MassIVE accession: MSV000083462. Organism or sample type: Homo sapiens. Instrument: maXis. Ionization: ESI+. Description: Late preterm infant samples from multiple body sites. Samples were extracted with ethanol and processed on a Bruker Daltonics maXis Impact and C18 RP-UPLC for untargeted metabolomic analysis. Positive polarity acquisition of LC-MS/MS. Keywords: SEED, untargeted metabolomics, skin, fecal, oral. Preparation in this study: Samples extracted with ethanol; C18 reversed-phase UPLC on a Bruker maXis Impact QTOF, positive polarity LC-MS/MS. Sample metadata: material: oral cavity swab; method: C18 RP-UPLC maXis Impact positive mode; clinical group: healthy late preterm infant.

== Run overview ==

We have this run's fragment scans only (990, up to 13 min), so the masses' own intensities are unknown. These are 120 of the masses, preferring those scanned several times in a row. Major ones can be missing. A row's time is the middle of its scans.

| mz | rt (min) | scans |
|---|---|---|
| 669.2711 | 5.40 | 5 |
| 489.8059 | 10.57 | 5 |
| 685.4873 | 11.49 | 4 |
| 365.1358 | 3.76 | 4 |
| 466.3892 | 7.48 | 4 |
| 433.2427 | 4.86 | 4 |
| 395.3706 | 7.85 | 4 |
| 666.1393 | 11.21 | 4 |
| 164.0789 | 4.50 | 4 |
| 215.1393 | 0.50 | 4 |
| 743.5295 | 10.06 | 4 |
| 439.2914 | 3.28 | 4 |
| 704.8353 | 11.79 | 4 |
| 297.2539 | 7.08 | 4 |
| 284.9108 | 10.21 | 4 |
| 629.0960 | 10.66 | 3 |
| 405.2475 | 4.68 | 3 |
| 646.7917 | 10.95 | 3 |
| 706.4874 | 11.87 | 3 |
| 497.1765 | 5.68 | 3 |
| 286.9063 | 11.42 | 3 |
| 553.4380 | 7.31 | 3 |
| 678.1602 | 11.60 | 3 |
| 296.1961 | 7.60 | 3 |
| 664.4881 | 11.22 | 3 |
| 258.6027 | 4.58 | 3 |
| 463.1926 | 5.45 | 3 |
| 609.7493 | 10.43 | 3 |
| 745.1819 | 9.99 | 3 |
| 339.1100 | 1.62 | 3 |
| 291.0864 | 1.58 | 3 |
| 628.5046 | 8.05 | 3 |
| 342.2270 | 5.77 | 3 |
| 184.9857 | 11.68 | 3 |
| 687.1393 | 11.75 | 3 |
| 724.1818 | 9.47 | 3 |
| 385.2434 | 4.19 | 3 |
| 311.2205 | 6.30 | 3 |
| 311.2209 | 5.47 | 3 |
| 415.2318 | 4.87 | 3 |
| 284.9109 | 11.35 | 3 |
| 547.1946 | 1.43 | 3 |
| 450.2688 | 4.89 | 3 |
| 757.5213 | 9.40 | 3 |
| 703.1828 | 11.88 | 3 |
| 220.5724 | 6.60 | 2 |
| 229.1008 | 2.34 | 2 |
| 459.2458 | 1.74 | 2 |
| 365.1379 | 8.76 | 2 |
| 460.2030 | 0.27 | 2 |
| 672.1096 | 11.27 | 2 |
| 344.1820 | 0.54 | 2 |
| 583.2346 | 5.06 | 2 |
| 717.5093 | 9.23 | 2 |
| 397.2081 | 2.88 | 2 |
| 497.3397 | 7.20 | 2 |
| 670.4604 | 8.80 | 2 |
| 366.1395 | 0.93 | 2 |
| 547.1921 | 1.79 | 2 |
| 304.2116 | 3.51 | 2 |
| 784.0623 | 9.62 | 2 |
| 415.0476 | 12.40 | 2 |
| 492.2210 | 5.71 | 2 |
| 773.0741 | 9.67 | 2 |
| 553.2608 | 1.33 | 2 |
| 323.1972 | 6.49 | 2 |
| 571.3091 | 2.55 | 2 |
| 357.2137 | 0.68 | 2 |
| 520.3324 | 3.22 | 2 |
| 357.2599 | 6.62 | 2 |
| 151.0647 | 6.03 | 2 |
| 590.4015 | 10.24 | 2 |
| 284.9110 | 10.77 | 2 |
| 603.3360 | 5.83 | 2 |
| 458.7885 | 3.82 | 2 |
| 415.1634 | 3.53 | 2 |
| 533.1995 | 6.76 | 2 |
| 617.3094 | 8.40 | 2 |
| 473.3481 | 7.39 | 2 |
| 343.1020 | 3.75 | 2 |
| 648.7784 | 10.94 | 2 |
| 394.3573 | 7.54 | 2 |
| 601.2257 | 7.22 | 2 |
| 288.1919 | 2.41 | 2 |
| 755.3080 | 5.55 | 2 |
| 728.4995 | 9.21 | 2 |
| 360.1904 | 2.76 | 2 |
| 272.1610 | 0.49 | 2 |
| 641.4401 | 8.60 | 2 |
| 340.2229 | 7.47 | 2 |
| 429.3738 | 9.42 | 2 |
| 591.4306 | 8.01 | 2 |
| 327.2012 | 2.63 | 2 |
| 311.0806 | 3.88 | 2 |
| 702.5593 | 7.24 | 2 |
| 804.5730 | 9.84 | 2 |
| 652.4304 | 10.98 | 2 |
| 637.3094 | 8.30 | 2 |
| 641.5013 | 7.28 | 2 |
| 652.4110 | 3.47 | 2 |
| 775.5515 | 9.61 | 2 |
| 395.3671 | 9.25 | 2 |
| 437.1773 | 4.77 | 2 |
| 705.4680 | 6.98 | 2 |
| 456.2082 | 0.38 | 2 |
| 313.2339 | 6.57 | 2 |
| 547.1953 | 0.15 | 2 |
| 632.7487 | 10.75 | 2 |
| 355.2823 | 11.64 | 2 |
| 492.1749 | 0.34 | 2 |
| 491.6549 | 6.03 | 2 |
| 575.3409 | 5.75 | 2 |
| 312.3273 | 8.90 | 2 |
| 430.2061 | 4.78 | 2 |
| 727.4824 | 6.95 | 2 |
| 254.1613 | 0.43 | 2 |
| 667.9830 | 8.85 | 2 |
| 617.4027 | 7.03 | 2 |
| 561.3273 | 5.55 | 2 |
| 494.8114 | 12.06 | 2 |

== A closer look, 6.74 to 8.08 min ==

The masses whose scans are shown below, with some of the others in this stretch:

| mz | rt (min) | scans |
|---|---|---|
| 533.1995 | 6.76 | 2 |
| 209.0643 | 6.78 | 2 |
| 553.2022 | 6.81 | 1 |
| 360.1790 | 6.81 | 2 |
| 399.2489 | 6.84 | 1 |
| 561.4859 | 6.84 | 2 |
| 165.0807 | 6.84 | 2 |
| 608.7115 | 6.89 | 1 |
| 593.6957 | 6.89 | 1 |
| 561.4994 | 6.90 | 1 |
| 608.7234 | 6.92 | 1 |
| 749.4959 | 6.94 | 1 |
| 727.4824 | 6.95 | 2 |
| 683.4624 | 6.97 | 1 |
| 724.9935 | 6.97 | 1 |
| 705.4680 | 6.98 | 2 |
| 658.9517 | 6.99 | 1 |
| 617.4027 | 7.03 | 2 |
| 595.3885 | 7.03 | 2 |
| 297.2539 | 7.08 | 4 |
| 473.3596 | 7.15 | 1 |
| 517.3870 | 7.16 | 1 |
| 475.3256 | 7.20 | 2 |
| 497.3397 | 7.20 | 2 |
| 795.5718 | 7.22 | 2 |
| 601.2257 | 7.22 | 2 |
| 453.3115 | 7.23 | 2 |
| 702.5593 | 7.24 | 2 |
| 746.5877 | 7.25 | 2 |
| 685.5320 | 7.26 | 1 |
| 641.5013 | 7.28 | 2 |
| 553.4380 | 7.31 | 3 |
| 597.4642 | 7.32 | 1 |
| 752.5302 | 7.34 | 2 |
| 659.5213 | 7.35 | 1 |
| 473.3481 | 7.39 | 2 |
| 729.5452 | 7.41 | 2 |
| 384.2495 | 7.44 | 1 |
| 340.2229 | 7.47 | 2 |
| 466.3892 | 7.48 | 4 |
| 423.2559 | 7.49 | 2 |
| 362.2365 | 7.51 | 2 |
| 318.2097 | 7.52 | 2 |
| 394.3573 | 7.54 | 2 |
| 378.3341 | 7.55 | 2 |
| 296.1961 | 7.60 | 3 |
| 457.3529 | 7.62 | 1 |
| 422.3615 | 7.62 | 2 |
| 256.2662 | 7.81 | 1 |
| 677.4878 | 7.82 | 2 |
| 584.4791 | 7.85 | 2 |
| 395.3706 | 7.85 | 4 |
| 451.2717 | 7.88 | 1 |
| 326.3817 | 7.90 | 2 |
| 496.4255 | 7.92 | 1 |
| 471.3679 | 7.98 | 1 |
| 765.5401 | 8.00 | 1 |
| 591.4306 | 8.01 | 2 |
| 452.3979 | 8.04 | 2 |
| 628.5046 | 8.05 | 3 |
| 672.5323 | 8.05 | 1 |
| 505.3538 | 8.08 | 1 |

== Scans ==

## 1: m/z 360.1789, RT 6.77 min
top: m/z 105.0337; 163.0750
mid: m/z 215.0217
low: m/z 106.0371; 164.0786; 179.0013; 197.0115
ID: [M+NH4]+ of C20H22O5; best candidate, uncertain: Di(propylene glycol) dibenzoate, CC(COCC(C)OC(=O)c1ccccc1)OC(=O)c1ccccc1.
Candidates for C20H22O5 [M+NH4]+, with the chance of each:
- Di(propylene glycol) dibenzoate, CC(COCC(C)OC(=O)c1ccccc1)OC(=O)c1ccccc1, p=62%
- 2-(2-benzoyloxypropoxy)propyl benzoate, CC(COC(=O)c1ccccc1)OCC(C)OC(=O)c1ccccc1, p=14%
- 2-(1-benzoyloxypropan-2-yloxy)propyl benzoate, CC(COC(=O)c1ccccc1)OC(C)COC(=O)c1ccccc1, p=6%
- 3-(3-benzoyloxypropoxy)propyl benzoate, O=C(OCCCOCCCOC(=O)c1ccccc1)c1ccccc1, p=4%
- not listed, p=14%
Annotated peaks:
- 105.0337: C7H5O+
- 163.0750: C10H11O2+

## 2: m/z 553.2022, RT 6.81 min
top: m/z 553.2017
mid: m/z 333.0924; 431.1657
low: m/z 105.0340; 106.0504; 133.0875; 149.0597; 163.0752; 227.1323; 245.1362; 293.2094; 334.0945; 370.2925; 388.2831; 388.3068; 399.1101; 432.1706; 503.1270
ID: C28H34NaO10+; most likely C28H34O10 as [M+Na]+. No structure assigned.

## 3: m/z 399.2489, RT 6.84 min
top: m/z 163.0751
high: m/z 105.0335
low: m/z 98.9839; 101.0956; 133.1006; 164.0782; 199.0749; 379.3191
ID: [M+H]+ of C18H39O7P; best candidate, uncertain: Tri(butoxyethyl)phosphate, CCCCOCCOP(=O)(OCCOCCCC)OCCOCCCC. A better scan would help confirm this.
Candidates for C18H39O7P [M+H]+, with the chance of each:
- Tri(butoxyethyl)phosphate, CCCCOCCOP(=O)(OCCOCCCC)OCCOCCCC, p=71%
- tris[1-(2-methylpropoxy)ethyl] phosphate, CC(C)COC(C)OP(=O)(OC(C)OCC(C)C)OC(C)OCC(C)C, p=3%
- tris[2-(2-methylpropoxy)ethyl] phosphate, CC(C)COCCOP(=O)(OCCOCC(C)C)OCCOCC(C)C, p=3%
- not listed, p=23%
Annotated peaks:
- 98.9839: H4O4P+
- 105.0335: C7H5O+
- 163.0751: C10H11O2+

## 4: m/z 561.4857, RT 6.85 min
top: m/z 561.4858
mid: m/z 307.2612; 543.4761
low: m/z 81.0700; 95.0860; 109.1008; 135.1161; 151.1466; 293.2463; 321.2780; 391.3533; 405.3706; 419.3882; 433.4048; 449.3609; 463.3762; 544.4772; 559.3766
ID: Ion formula C36H65O4+; adduct and structure open. Class: Fatty Acyls.
Annotated peaks:
- 81.0700: C6H9+
- 95.0860: C7H11+
- 109.1008: C8H13+
- 135.1161: C10H15+
- 293.2463: C19H33O2+
- 321.2780: C21H37O2+
- 419.3882: C28H51O2+
- 433.4048: C29H53O2+
- 449.3609: C28H49O4+
- 463.3762: C29H51O4+ (loss of C7H14)
- 543.4761: C36H63O3+ (loss of H2O)
- 561.4858: precursor

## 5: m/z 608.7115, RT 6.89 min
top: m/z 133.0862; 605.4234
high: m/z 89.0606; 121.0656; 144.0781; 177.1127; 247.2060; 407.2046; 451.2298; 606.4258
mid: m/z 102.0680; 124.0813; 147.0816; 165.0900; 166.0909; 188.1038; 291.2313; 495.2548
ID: Small ions: 89.0606 C4H9O2+. Possible markers: 89.0606 (polyethylene glycol unit).

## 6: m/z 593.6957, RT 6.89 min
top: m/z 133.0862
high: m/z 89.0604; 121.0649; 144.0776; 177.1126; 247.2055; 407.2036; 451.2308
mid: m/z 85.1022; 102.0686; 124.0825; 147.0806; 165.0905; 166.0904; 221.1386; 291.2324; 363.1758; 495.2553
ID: Small ions: 89.0604 C4H9O2+, 85.1022 C6H13+. Possible markers: 89.0604 (polyethylene glycol unit).

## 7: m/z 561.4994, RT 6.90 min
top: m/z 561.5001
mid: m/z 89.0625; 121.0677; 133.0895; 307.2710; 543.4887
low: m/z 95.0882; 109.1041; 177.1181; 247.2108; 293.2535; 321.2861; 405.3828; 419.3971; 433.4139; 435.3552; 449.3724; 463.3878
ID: Precursor loses H2O to 543.4887.

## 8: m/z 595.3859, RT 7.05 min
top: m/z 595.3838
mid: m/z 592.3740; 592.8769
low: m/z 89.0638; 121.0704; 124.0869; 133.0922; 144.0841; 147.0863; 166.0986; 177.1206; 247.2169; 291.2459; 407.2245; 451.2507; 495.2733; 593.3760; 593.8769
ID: Tentative composition C31H56NaO9+. A better scan would help confirm this.

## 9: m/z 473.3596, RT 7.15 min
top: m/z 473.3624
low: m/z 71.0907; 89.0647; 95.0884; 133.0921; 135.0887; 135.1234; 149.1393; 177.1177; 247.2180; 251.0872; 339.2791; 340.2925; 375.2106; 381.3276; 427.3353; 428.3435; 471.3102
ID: Tentative composition C30H49O4+. A better scan would help confirm this.

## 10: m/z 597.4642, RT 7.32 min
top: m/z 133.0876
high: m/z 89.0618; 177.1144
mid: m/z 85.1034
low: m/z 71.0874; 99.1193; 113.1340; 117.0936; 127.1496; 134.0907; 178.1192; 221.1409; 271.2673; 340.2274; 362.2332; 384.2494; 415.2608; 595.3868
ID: Small ions: 127.1496 C9H19+, 113.1340 C8H17+.

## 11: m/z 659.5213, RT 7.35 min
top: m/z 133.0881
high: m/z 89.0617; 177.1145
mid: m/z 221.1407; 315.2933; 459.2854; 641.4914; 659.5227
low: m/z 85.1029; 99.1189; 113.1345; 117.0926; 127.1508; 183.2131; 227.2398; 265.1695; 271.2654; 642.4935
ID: Tentative composition C39H72NaO6+. This spectrum alone may not be enough to confirm it. Much of the strong signal is not assigned to this ion.

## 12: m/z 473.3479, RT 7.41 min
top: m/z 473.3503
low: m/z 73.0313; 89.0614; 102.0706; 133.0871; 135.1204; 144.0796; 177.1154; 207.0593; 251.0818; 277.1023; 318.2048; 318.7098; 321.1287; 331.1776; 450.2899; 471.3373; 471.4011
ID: Tentative composition C26H49O7+.

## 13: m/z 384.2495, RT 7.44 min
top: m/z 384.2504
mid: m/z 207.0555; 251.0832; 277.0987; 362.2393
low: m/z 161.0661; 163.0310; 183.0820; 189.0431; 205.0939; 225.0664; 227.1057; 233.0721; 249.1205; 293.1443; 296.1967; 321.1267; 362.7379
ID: Probably not a sample metabolite as such: calcium adduct ion, CaC16H39N3O3Na+.

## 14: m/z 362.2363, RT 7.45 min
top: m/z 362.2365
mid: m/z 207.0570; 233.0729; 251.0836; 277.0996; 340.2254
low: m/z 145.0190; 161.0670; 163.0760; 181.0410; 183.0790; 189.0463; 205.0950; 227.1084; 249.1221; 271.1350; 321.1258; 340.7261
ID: Probably not a sample metabolite as such: calcium adduct ion, CaC17H39N2OCl+.

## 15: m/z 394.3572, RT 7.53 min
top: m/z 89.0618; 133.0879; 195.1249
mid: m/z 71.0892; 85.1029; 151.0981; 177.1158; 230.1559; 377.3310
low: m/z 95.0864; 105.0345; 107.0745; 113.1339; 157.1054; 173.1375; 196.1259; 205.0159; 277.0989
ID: Precursor loses NH3 to 377.3310. Small ions: 113.1339 C8H17+, 95.0864 C7H11+.

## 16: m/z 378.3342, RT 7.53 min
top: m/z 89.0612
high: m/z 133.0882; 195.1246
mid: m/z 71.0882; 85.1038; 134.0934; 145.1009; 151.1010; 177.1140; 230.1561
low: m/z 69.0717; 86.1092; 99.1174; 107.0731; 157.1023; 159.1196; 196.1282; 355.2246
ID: Small ions: 157.1023 C12H13+, 99.1174 C7H15+.

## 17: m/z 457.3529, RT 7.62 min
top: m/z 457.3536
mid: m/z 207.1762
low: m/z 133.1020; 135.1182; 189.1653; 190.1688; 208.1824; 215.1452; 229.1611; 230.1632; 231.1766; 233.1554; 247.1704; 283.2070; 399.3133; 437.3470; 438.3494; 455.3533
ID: Precursor loses HF to 437.3470. Small ions: 135.1182 C10H15+, 133.1020 C10H13+.

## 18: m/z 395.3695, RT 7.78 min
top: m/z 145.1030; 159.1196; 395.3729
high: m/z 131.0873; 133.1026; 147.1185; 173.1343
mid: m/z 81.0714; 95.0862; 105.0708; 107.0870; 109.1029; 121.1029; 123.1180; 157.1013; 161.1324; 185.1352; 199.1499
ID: Small ions: 161.1324 C12H17+, 157.1013 C12H13+, 133.1026 C10H13+, 123.1180 C9H15+, 105.0708 C8H9+, 95.0862 C7H11+.

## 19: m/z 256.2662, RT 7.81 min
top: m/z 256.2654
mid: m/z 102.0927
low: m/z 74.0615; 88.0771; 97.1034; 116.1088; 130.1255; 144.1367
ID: Small ions: 102.0927 C5H12NO+, 88.0771 C4H10NO+.

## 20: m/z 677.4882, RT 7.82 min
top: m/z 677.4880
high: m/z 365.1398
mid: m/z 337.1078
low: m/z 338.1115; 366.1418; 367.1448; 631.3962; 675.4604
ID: Tentative formulas, best first: C35H70N2O8P+ 0.14.

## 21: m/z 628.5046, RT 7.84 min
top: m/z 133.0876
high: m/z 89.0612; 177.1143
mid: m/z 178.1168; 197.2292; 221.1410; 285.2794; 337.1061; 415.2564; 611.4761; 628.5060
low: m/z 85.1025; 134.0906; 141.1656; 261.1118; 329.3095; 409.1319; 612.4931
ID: Tentative composition C32H70NO10+. A better scan would help confirm this.

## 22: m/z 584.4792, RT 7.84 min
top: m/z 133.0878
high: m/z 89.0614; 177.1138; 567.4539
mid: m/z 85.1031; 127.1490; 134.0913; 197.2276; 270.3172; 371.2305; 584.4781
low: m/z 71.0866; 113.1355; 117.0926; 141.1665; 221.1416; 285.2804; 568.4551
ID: Precursor loses NH3 to 567.4539. Small ions: 127.1490 C9H19+, 71.0866 C5H11+.

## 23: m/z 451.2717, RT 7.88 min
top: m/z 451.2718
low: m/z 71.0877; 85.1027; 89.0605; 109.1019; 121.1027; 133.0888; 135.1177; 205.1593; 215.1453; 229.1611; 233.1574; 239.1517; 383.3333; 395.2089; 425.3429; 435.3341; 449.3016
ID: Precursor loses C4H8 to 395.2089. Small ions: 135.1177 C10H15+, 121.1027 C9H13+, 109.1019 C8H13+, 89.0605 C4H9O2+. Possible markers: 89.0605 (polyethylene glycol unit).

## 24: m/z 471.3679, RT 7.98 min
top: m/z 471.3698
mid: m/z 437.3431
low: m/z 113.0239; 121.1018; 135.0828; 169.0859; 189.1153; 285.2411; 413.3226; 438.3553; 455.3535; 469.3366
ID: Small ions: 121.1018 C9H13+, 113.0239 C5H5O3+.

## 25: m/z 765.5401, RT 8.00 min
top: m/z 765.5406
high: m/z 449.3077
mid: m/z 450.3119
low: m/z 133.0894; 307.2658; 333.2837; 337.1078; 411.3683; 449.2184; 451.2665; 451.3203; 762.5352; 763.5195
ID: Tentative composition C42H79NaO8P+. This ion alone may not settle the call.

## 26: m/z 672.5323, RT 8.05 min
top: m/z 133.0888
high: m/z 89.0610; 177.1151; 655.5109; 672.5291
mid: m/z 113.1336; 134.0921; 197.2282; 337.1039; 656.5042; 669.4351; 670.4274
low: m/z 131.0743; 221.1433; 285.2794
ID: Small ions: 113.1336 C8H17+, 89.0610 C4H9O2+. Possible markers: 89.0610 (polyethylene glycol unit).

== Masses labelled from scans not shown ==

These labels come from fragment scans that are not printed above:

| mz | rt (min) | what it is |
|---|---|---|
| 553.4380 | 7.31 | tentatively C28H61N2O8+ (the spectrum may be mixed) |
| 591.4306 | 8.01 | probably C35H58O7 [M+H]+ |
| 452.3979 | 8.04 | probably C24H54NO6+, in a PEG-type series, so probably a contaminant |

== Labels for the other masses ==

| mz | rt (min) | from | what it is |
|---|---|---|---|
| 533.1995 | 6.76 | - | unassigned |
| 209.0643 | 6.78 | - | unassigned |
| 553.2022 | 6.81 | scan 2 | probably C28H34O10 [M+Na]+ |
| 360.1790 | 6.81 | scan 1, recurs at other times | tentatively Di(propylene glycol) dibenzoate, C20H22O5 [M+NH4]+, usually a lab contaminant (perhaps background, or a peak's tail) |
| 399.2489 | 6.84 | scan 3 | tentatively Tri(butoxyethyl)phosphate, C18H39O7P [M+H]+, usually a lab contaminant |
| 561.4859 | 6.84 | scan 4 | C36H65O4+ |
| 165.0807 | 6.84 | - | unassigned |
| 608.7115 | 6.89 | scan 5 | unassigned |
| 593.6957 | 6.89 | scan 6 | unassigned |
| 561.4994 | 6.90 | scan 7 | unassigned |
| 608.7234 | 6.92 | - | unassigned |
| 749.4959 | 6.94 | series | likely a PEG-type polymer or detergent, in a series with steps of C2H4O |
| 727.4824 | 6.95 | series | likely a PEG-type polymer or detergent, in a series with steps of C2H4O |
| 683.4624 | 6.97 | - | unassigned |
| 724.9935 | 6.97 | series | likely a PEG-type polymer or detergent, in a series with steps of C2H4O |
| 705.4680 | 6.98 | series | likely a PEG-type polymer or detergent, in a series with steps of C2H4O |
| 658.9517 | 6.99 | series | likely a PEG-type polymer or detergent, in a series with steps of C2H4O |
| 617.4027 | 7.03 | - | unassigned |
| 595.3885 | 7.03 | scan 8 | tentatively C31H56NaO9+ |
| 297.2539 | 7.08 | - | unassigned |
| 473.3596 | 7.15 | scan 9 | tentatively C30H49O4+ |
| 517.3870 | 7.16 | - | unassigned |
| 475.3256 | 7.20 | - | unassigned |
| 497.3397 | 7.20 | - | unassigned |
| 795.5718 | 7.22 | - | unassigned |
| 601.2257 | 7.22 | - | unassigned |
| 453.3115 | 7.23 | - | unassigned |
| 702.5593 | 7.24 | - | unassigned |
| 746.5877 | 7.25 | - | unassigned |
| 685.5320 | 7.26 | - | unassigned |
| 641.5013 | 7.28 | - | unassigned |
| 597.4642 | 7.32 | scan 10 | unassigned |
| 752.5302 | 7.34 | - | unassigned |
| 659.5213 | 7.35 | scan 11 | tentatively C39H72NaO6+ (the spectrum may be mixed) |
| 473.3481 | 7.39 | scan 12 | tentatively C26H49O7+ |
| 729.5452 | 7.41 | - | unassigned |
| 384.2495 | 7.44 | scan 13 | probably a calcium adduct ion, in a PEG-type series, so probably a contaminant |
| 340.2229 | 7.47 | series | likely a PEG-type polymer or detergent, in a series with steps of C2H4O |
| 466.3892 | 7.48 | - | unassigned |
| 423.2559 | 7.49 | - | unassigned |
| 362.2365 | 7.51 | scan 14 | probably a calcium adduct ion, in a PEG-type series, so probably a contaminant |
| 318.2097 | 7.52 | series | likely a PEG-type polymer or detergent, in a series with steps of C2H4O |
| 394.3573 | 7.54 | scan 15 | unassigned |
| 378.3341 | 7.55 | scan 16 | unassigned |
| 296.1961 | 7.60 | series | likely a PEG-type polymer or detergent, in a series with steps of C2H4O |
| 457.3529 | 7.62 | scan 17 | unassigned |
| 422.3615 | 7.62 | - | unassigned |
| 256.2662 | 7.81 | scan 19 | unassigned |
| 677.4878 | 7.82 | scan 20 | unassigned |
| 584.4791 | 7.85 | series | likely a PEG-type polymer or detergent, in a series with steps of C2H4O |
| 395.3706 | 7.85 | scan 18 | unassigned |
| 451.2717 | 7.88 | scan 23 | unassigned |
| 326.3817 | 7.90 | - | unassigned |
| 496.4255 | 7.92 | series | likely a PEG-type polymer or detergent, in a series with steps of C2H4O |
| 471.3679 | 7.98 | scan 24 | unassigned |
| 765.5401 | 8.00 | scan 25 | tentatively C42H79NaO8P+ |
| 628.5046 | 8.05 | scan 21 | tentatively C32H70NO10+, in a PEG-type series, so probably a contaminant |
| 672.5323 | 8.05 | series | likely a PEG-type polymer or detergent, in a series with steps of C2H4O |
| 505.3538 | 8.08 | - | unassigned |